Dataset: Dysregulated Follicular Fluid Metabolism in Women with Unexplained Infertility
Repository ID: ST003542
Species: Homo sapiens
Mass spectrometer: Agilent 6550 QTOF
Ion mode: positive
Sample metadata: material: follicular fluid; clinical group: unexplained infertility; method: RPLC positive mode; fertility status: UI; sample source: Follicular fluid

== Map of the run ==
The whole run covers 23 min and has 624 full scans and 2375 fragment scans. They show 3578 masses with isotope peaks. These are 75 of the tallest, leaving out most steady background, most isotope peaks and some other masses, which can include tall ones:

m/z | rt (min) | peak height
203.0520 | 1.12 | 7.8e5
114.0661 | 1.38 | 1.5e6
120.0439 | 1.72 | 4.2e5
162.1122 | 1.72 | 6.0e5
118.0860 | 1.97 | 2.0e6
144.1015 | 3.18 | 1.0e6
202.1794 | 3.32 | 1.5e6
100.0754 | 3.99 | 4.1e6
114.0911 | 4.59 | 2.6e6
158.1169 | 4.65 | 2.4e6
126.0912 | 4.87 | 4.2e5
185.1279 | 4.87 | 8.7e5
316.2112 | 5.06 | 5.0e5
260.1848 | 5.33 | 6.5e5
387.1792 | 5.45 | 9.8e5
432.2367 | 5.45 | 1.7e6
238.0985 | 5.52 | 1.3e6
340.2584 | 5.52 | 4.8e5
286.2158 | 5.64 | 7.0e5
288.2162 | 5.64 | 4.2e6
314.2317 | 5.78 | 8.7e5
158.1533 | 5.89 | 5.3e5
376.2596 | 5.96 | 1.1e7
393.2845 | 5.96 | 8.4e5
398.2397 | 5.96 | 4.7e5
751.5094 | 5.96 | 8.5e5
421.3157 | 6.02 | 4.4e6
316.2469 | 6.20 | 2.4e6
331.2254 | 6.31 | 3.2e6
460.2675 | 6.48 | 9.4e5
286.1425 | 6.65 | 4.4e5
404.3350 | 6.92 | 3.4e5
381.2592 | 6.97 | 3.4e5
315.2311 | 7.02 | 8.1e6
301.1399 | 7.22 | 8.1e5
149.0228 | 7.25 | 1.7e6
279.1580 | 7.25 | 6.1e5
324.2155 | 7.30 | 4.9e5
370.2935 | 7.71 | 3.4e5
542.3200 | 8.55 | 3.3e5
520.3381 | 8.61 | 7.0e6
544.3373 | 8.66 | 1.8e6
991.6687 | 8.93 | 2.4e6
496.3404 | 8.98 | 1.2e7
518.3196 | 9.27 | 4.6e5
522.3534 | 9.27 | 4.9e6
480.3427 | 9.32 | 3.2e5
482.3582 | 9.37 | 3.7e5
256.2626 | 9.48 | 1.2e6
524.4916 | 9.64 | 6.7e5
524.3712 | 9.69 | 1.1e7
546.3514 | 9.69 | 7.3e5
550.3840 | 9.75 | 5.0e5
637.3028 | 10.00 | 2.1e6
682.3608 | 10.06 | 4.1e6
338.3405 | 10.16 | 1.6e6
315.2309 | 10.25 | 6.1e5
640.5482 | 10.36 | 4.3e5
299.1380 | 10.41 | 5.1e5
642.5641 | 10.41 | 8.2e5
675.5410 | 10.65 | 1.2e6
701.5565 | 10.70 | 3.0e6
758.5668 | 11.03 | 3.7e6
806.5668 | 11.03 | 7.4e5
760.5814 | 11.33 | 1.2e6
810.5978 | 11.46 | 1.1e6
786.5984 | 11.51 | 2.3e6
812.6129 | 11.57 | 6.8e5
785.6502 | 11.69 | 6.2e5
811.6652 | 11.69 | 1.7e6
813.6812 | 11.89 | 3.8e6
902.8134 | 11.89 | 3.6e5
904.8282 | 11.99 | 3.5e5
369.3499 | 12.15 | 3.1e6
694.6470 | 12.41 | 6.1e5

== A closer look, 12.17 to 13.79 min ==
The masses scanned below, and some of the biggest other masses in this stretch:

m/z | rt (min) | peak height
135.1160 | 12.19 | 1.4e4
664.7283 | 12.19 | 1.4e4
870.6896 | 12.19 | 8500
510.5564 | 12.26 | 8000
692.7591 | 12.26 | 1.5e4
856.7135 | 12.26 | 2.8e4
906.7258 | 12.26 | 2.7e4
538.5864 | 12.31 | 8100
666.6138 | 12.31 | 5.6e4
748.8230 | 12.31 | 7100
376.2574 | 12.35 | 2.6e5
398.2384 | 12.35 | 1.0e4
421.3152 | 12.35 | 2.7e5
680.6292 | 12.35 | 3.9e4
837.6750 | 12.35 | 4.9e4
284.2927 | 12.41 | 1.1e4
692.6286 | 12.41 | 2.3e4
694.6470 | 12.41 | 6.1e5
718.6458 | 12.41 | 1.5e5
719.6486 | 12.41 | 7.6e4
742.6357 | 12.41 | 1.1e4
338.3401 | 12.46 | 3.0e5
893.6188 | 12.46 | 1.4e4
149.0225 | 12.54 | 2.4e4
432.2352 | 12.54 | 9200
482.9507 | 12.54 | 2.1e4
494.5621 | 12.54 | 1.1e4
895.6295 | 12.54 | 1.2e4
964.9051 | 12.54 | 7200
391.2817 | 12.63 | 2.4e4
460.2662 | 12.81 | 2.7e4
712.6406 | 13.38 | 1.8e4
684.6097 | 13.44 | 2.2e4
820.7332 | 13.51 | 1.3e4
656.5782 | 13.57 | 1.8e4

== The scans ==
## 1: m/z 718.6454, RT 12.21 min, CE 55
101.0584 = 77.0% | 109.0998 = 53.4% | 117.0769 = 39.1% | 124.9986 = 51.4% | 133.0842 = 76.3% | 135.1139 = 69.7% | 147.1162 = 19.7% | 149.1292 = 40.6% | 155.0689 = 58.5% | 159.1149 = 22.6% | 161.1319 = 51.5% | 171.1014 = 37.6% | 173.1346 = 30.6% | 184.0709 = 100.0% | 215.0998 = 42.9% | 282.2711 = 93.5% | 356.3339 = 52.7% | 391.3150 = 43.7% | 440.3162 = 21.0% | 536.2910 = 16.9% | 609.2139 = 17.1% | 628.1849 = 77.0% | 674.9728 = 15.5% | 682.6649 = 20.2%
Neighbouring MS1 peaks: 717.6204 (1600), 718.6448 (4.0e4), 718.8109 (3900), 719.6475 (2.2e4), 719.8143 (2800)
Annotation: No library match. No confident formula. Fragments with one fitting formula: 171.1014 C9H15O3+, 161.1319 C12H17+, 147.1162 C11H15+, 109.0998 C8H13+.

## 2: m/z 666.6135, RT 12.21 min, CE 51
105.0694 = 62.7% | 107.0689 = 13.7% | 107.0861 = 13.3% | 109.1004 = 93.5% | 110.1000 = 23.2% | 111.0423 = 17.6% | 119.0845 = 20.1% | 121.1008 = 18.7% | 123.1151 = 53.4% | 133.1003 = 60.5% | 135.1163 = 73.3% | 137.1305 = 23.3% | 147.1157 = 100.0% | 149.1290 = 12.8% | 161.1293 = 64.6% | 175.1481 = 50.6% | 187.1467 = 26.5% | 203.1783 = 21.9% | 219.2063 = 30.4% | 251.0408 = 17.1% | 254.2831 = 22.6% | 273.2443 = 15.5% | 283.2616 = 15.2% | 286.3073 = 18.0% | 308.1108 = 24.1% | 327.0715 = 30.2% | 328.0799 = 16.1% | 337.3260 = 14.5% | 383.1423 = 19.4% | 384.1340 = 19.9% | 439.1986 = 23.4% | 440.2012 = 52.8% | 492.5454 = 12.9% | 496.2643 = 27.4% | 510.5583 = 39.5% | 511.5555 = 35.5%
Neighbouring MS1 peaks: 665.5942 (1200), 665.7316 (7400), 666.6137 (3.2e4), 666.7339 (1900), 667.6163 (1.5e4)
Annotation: Best ion formula, uncertain: C45H80NO2+.
Assigned peaks:
105.0694 C8H9+
109.1004 C8H13+
119.0845 C9H11+
121.1008 C9H13+
133.1003 C10H13+
135.1163 C10H15+
147.1157 C11H15+
175.1481 C13H19+
187.1467 C14H19+
203.1783 C15H23+
254.2831 C17H36N+
273.2443 C19H31N+•
283.2616 C18H35O2+
286.3073 C18H40NO+
492.5454 C34H70N+ (C11H10O2 lost)
510.5583 C34H72NO+ (C11H8O lost)

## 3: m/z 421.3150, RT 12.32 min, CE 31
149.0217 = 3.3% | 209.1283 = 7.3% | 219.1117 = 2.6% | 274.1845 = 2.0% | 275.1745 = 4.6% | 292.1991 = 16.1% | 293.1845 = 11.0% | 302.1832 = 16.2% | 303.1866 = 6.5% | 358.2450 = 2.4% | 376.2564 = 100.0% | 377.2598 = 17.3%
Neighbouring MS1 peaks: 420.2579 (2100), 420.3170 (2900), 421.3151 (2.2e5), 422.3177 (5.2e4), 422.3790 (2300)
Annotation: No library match. Ranked ion formulas (unconfirmed): C23H41N4O3+ 0.69. The first would be C23H40N4O3 as [M+H]+. Under C23H41N4O3+: assigned ions: 376.2564 C21H34N3O3+, 293.1845 C16H25N2O3+, 292.1991 C16H26N3O2+, 275.1745 C16H23N2O2+, 209.1283 C11H17N2O2+. Neutral losses: C2H7N to 376.2564.

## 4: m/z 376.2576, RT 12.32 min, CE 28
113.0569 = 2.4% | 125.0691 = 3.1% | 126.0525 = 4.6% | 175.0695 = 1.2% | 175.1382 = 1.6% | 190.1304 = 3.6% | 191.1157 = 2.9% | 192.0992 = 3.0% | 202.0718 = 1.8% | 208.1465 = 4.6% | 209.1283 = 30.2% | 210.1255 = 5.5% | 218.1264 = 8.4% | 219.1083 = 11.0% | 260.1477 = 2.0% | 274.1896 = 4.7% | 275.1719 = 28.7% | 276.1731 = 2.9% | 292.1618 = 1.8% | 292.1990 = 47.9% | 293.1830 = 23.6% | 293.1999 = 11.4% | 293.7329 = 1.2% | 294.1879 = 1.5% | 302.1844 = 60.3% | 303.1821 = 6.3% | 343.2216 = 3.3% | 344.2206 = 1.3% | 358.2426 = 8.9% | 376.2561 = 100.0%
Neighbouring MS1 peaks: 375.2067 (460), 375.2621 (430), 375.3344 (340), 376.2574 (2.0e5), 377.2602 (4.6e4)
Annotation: [M+H]+ of C21H33N3O3; best candidate, uncertain: CC(C)(C)C(=O)Nc1cc(NC(=O)C(C)(C)C)cc(NC(=O)C(C)(C)C)c1. Class: Benzene and substituted derivatives.
Chance of each structure for C21H33N3O3 [M+H]+:
0.51 CC(C)(C)C(=O)Nc1cc(NC(=O)C(C)(C)C)cc(NC(=O)C(C)(C)C)c1
0.49 other
Assigned peaks:
218.1264 C12H16N3O+ (C9H18O2 lost)
274.1896 C16H24N3O+ (C5H10O2 lost)
292.1990 C16H26N3O2+ (C5H8O lost)
293.1830 C16H25N2O3+ (C5H9N lost)
302.1844 C17H24N3O2+ (C4H10O lost)
303.1821 C18H25NO3+•
376.2561 C21H34N3O3+ (precursor)

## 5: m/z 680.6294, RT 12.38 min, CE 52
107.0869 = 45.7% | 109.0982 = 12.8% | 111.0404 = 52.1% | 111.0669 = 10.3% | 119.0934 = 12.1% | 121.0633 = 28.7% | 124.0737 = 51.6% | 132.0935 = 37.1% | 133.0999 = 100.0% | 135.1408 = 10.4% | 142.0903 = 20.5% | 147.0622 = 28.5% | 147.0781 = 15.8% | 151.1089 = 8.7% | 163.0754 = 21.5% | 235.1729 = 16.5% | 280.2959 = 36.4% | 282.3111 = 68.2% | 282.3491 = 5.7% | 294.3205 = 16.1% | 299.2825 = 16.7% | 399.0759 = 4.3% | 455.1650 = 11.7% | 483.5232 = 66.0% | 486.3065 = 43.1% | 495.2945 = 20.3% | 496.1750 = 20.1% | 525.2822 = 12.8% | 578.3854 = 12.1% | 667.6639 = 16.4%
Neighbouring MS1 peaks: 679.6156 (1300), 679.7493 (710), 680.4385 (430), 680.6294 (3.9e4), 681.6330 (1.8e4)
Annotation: Best ion formula, uncertain: C46H82NO2+. A better scan would help confirm this. Some main peaks are unassigned, so the spectrum may be mixed.

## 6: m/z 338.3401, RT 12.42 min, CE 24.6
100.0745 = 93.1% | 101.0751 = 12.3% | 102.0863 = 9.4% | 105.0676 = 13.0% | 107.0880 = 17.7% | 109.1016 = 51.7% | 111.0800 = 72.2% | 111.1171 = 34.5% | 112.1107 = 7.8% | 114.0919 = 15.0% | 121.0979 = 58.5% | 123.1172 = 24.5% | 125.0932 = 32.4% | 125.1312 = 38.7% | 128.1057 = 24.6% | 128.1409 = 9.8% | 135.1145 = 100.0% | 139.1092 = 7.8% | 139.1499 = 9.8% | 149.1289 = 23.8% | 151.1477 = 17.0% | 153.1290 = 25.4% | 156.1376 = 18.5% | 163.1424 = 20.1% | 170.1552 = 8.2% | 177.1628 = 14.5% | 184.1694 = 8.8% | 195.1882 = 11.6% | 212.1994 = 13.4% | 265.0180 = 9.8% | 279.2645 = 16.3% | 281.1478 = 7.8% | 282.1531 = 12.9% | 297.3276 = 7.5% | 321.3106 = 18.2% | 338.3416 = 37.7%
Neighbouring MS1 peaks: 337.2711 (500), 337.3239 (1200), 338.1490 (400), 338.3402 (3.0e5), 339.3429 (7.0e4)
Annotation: Ion formula C22H44NO+; adduct and structure open. A better scan would help confirm this.

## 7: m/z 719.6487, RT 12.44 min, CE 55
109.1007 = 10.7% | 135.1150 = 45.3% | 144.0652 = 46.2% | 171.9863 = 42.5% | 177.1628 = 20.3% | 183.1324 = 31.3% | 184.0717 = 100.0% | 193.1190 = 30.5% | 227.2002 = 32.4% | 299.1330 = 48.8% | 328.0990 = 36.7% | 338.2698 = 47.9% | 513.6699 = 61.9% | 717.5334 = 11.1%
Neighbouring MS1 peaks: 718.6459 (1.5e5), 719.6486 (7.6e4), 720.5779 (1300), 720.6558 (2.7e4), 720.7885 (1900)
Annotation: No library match. No confident formula. Fragments with one fitting formula: 144.0652 C6H10NO3+, 109.1007 C8H13+.

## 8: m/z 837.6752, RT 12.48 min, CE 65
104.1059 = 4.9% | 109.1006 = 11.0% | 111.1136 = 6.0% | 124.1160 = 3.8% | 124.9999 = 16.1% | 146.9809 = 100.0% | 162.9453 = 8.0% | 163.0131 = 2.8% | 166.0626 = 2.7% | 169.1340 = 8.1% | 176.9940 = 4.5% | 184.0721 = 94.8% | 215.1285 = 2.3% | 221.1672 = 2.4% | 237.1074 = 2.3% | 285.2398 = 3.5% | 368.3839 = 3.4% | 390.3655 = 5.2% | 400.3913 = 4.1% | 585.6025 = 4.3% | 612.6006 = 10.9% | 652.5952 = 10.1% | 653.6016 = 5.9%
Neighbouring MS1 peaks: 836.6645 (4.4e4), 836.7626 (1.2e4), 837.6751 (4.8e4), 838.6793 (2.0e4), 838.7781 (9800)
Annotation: Ion formula C47H95N2NaO6P+; adduct and structure open. This ion alone may not settle the call.
Assigned peaks:
104.1059 C5H14NO+
109.1006 C8H13+
146.9809 C2H5NaO4P+
400.3913 C28H50N+
612.6006 C40H79NNaO+

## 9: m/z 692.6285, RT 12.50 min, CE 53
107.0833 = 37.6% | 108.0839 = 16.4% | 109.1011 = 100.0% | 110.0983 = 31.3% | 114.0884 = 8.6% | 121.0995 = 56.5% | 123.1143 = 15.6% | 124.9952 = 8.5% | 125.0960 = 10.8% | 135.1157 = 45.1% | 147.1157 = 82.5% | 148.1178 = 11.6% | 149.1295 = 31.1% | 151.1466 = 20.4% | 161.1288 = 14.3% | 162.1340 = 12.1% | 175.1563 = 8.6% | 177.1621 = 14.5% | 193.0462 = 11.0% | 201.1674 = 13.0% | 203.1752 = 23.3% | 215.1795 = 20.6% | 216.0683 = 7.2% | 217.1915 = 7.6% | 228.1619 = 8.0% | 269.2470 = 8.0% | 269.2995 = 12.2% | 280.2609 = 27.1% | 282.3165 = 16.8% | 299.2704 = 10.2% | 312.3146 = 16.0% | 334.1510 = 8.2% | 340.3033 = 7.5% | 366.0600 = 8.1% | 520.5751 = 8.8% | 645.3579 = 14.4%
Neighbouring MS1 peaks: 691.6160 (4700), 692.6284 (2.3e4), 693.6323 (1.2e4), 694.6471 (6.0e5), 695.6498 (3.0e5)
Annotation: Best ion formula, uncertain: C47H82NO2+.
Assigned peaks:
109.1011 C8H13+
121.0995 C9H13+
125.0960 C8H13O+
135.1157 C10H15+
147.1157 C11H15+
151.1466 C11H19+
177.1621 C13H21+
269.2470 C17H33O2+
280.2609 C18H34NO+
299.2704 C22H35+

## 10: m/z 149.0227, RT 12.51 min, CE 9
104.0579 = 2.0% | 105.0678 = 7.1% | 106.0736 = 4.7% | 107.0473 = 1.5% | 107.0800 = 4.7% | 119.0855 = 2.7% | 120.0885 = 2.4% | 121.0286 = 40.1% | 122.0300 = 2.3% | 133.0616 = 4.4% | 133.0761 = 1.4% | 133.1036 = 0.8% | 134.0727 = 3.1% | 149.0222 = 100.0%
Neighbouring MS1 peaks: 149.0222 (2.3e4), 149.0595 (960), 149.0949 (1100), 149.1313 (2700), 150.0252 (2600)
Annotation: Best ion formula, uncertain: C8H5O3+. Possibly formed in the source.
Assigned peaks:
121.0286 C7H5O2+ (CO lost)
149.0222 C8H5O3+ (precursor)

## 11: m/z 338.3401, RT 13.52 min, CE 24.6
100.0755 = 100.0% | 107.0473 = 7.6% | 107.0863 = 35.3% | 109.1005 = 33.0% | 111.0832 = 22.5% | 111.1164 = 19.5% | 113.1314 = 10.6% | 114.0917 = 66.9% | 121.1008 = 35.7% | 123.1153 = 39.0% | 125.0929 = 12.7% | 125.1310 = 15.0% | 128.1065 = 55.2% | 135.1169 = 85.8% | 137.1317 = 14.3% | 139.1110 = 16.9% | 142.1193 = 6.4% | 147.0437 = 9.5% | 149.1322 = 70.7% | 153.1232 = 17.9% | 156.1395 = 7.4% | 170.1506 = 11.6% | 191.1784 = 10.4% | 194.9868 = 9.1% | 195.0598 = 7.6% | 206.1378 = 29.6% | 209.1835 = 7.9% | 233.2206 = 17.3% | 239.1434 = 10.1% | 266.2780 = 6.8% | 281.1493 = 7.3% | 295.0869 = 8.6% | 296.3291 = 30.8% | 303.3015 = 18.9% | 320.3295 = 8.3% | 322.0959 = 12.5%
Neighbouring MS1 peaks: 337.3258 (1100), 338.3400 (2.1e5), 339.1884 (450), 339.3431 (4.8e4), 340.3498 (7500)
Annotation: Ion C22H44NO+, likely [M+H]+ of C22H43NO; structure open. Class: Fatty Acyls.
Assigned peaks:
100.0755 C5H10NO+
109.1005 C8H13+
111.1164 C8H15+
113.1314 C8H17+
121.1008 C9H13+
123.1153 C9H15+
125.1310 C9H17+
128.1065 C7H14NO+
135.1169 C10H15+
137.1317 C10H17+
139.1110 C9H15O+ (C13H29N lost)
149.1322 C11H17+
296.3291 C20H42N+ (C2H2O lost)
303.3015 C22H39+ (H2O + NH3 lost)
320.3295 C22H42N+ (H2O lost)

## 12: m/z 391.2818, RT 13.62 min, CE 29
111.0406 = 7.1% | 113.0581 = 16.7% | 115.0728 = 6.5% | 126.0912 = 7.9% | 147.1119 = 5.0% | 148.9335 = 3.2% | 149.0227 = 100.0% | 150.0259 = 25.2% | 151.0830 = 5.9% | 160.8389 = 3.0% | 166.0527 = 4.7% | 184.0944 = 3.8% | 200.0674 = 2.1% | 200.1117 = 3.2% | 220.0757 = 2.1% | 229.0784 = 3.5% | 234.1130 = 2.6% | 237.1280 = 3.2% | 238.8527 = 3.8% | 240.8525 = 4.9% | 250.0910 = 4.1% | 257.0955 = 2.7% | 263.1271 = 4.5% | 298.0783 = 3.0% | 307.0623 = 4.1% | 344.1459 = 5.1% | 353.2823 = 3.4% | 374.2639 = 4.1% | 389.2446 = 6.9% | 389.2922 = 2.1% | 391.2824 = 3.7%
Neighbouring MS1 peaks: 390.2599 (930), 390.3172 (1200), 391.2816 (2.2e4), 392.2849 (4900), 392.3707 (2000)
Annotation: Best ion formula, uncertain: C24H39O4+. Class: Benzene and substituted derivatives.
Assigned peaks:
113.0581 C6H9O2+
149.0227 C8H5O3+
263.1271 C15H19O4+ (C9H20 lost)
391.2824 C24H39O4+ (precursor)

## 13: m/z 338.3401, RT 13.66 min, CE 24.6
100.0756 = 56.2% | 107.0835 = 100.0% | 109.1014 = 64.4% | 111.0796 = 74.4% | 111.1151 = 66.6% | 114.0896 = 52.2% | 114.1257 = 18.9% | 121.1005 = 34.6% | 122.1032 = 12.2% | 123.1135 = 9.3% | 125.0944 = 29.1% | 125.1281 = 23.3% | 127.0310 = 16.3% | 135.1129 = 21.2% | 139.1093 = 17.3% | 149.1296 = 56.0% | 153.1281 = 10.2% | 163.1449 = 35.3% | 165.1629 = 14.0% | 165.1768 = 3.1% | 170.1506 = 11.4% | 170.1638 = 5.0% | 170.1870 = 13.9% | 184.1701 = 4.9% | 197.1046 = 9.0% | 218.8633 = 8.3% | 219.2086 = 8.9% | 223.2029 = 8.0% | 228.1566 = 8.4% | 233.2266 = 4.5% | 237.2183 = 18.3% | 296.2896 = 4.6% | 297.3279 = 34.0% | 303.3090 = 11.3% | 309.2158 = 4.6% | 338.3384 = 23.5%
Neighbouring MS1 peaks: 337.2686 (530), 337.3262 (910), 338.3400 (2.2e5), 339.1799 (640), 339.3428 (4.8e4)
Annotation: Ion formula C22H44NO+; adduct and structure open. A better scan would help confirm this. Some main peaks are unassigned, so the spectrum may be mixed.

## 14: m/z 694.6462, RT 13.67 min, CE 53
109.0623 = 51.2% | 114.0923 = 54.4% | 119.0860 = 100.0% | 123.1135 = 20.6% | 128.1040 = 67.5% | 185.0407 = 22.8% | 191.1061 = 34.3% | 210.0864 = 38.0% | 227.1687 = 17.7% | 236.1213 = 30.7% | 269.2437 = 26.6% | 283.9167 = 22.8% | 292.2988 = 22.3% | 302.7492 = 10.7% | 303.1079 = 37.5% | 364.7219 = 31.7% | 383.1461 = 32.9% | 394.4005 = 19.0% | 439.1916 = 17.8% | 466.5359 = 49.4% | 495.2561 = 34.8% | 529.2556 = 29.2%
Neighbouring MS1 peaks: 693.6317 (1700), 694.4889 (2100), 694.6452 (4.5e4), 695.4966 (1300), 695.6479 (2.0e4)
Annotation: Best ion formula, uncertain: C47H84NO2+. A better scan would help confirm this. Some main peaks are unassigned, so the spectrum may be mixed.

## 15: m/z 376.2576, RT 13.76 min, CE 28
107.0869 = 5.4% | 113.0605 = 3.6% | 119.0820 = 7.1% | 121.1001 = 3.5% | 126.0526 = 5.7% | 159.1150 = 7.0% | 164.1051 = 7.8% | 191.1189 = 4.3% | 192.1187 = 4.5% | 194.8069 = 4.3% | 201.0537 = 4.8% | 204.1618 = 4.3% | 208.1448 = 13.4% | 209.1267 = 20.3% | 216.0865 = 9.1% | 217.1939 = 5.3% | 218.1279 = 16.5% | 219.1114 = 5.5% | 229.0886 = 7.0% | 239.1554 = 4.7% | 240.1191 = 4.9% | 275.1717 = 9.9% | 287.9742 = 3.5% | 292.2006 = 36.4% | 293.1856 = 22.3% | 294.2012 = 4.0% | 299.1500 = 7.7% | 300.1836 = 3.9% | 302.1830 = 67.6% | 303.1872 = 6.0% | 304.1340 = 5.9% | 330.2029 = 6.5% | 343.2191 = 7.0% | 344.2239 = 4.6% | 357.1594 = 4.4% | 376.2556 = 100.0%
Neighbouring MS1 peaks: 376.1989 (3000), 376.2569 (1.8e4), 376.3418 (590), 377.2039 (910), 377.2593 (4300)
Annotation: Best ion formula, uncertain: C21H34N3O3+. This spectrum alone may not be enough to confirm it.
Chance of each structure for C21H33N3O3 [M+H]+:
0.38 CC(C)(C)C(=O)Nc1cc(NC(=O)C(C)(C)C)cc(NC(=O)C(C)(C)C)c1
0.03 N-[3,5-bis(2-methylbutanoylamino)phenyl]-2-methylbutanamide, CCC(C)C(=O)Nc1cc(NC(=O)C(C)CC)cc(NC(=O)C(C)CC)c1
0.59 other
Assigned peaks:
121.1001 C9H13+
159.1150 C12H15+
164.1051 C10H14NO+
201.0537 C12H9O3+
208.1448 C13H20O2+•
209.1267 C11H17N2O2+ (C10H17NO lost)
217.1939 C16H25+ (C5H9N3O3 lost)
218.1279 C12H16N3O+ (C9H18O2 lost)
219.1114 C12H15N2O2+ (C9H19NO lost)
292.2006 C16H26N3O2+ (C5H8O lost)
293.1856 C16H25N2O3+ (C5H9N lost)
330.2029 C20H28NO3+ (CH6N2 lost)
376.2556 C21H34N3O3+ (precursor)

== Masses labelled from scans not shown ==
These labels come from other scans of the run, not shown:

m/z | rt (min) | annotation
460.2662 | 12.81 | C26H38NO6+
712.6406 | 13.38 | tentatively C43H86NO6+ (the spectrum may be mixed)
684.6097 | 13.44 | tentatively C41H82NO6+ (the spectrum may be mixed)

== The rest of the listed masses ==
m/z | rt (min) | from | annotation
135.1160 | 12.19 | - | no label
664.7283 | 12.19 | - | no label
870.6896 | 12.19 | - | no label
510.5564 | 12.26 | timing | probably an in-source fragment of the molecule that gives 666.6138 (tentatively C45H80NO2+)
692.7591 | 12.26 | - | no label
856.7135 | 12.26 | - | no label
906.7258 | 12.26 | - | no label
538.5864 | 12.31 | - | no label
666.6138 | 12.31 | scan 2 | tentatively C45H80NO2+
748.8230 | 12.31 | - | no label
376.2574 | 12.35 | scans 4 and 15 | tentatively CC(C)(C)C(=O)Nc1cc(NC(=O)C(C)(C)C)cc(NC(=O)C(C)(C)C)c1, C21H33N3O3 [M+H]+, usually a lab contaminant
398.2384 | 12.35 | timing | probably [M+Na]+ of the molecule that gives 376.2574 (C21H33N3O3), usually a lab contaminant
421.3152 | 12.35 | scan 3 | no label
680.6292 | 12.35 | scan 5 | tentatively C46H82NO2+ (the spectrum may be mixed)
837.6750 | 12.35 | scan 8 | probably C47H95N2NaO6P+
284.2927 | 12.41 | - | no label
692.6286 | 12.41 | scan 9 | tentatively C47H82NO2+
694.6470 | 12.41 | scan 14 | tentatively C47H84NO2+ (the spectrum may be mixed)
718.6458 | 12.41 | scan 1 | no label
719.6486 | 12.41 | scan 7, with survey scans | probably an isotope peak of 718.6458
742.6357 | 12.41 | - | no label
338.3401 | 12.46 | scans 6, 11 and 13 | probably C22H43NO [M+H]+
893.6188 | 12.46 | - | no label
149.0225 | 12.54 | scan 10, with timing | C8H5O3+, probably an in-source fragment of the molecule that gives 391.2817 (tentatively C24H39O4+)
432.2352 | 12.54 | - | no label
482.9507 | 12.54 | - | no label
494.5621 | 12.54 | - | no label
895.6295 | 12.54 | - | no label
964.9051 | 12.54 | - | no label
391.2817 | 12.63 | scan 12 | tentatively C24H39O4+
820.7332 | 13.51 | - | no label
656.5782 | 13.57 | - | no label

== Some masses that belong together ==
- At 12.35 min, 2 masses probably come from one molecule, tentatively CC(C)(C)C(=O)Nc1cc(NC(=O)C(C)(C)C)cc(NC(=O)C(C)(C)C)c1 (C21H33N3O3), usually a lab contaminant: 376.2574 [M+H]+ and 398.2384 [M+Na]+.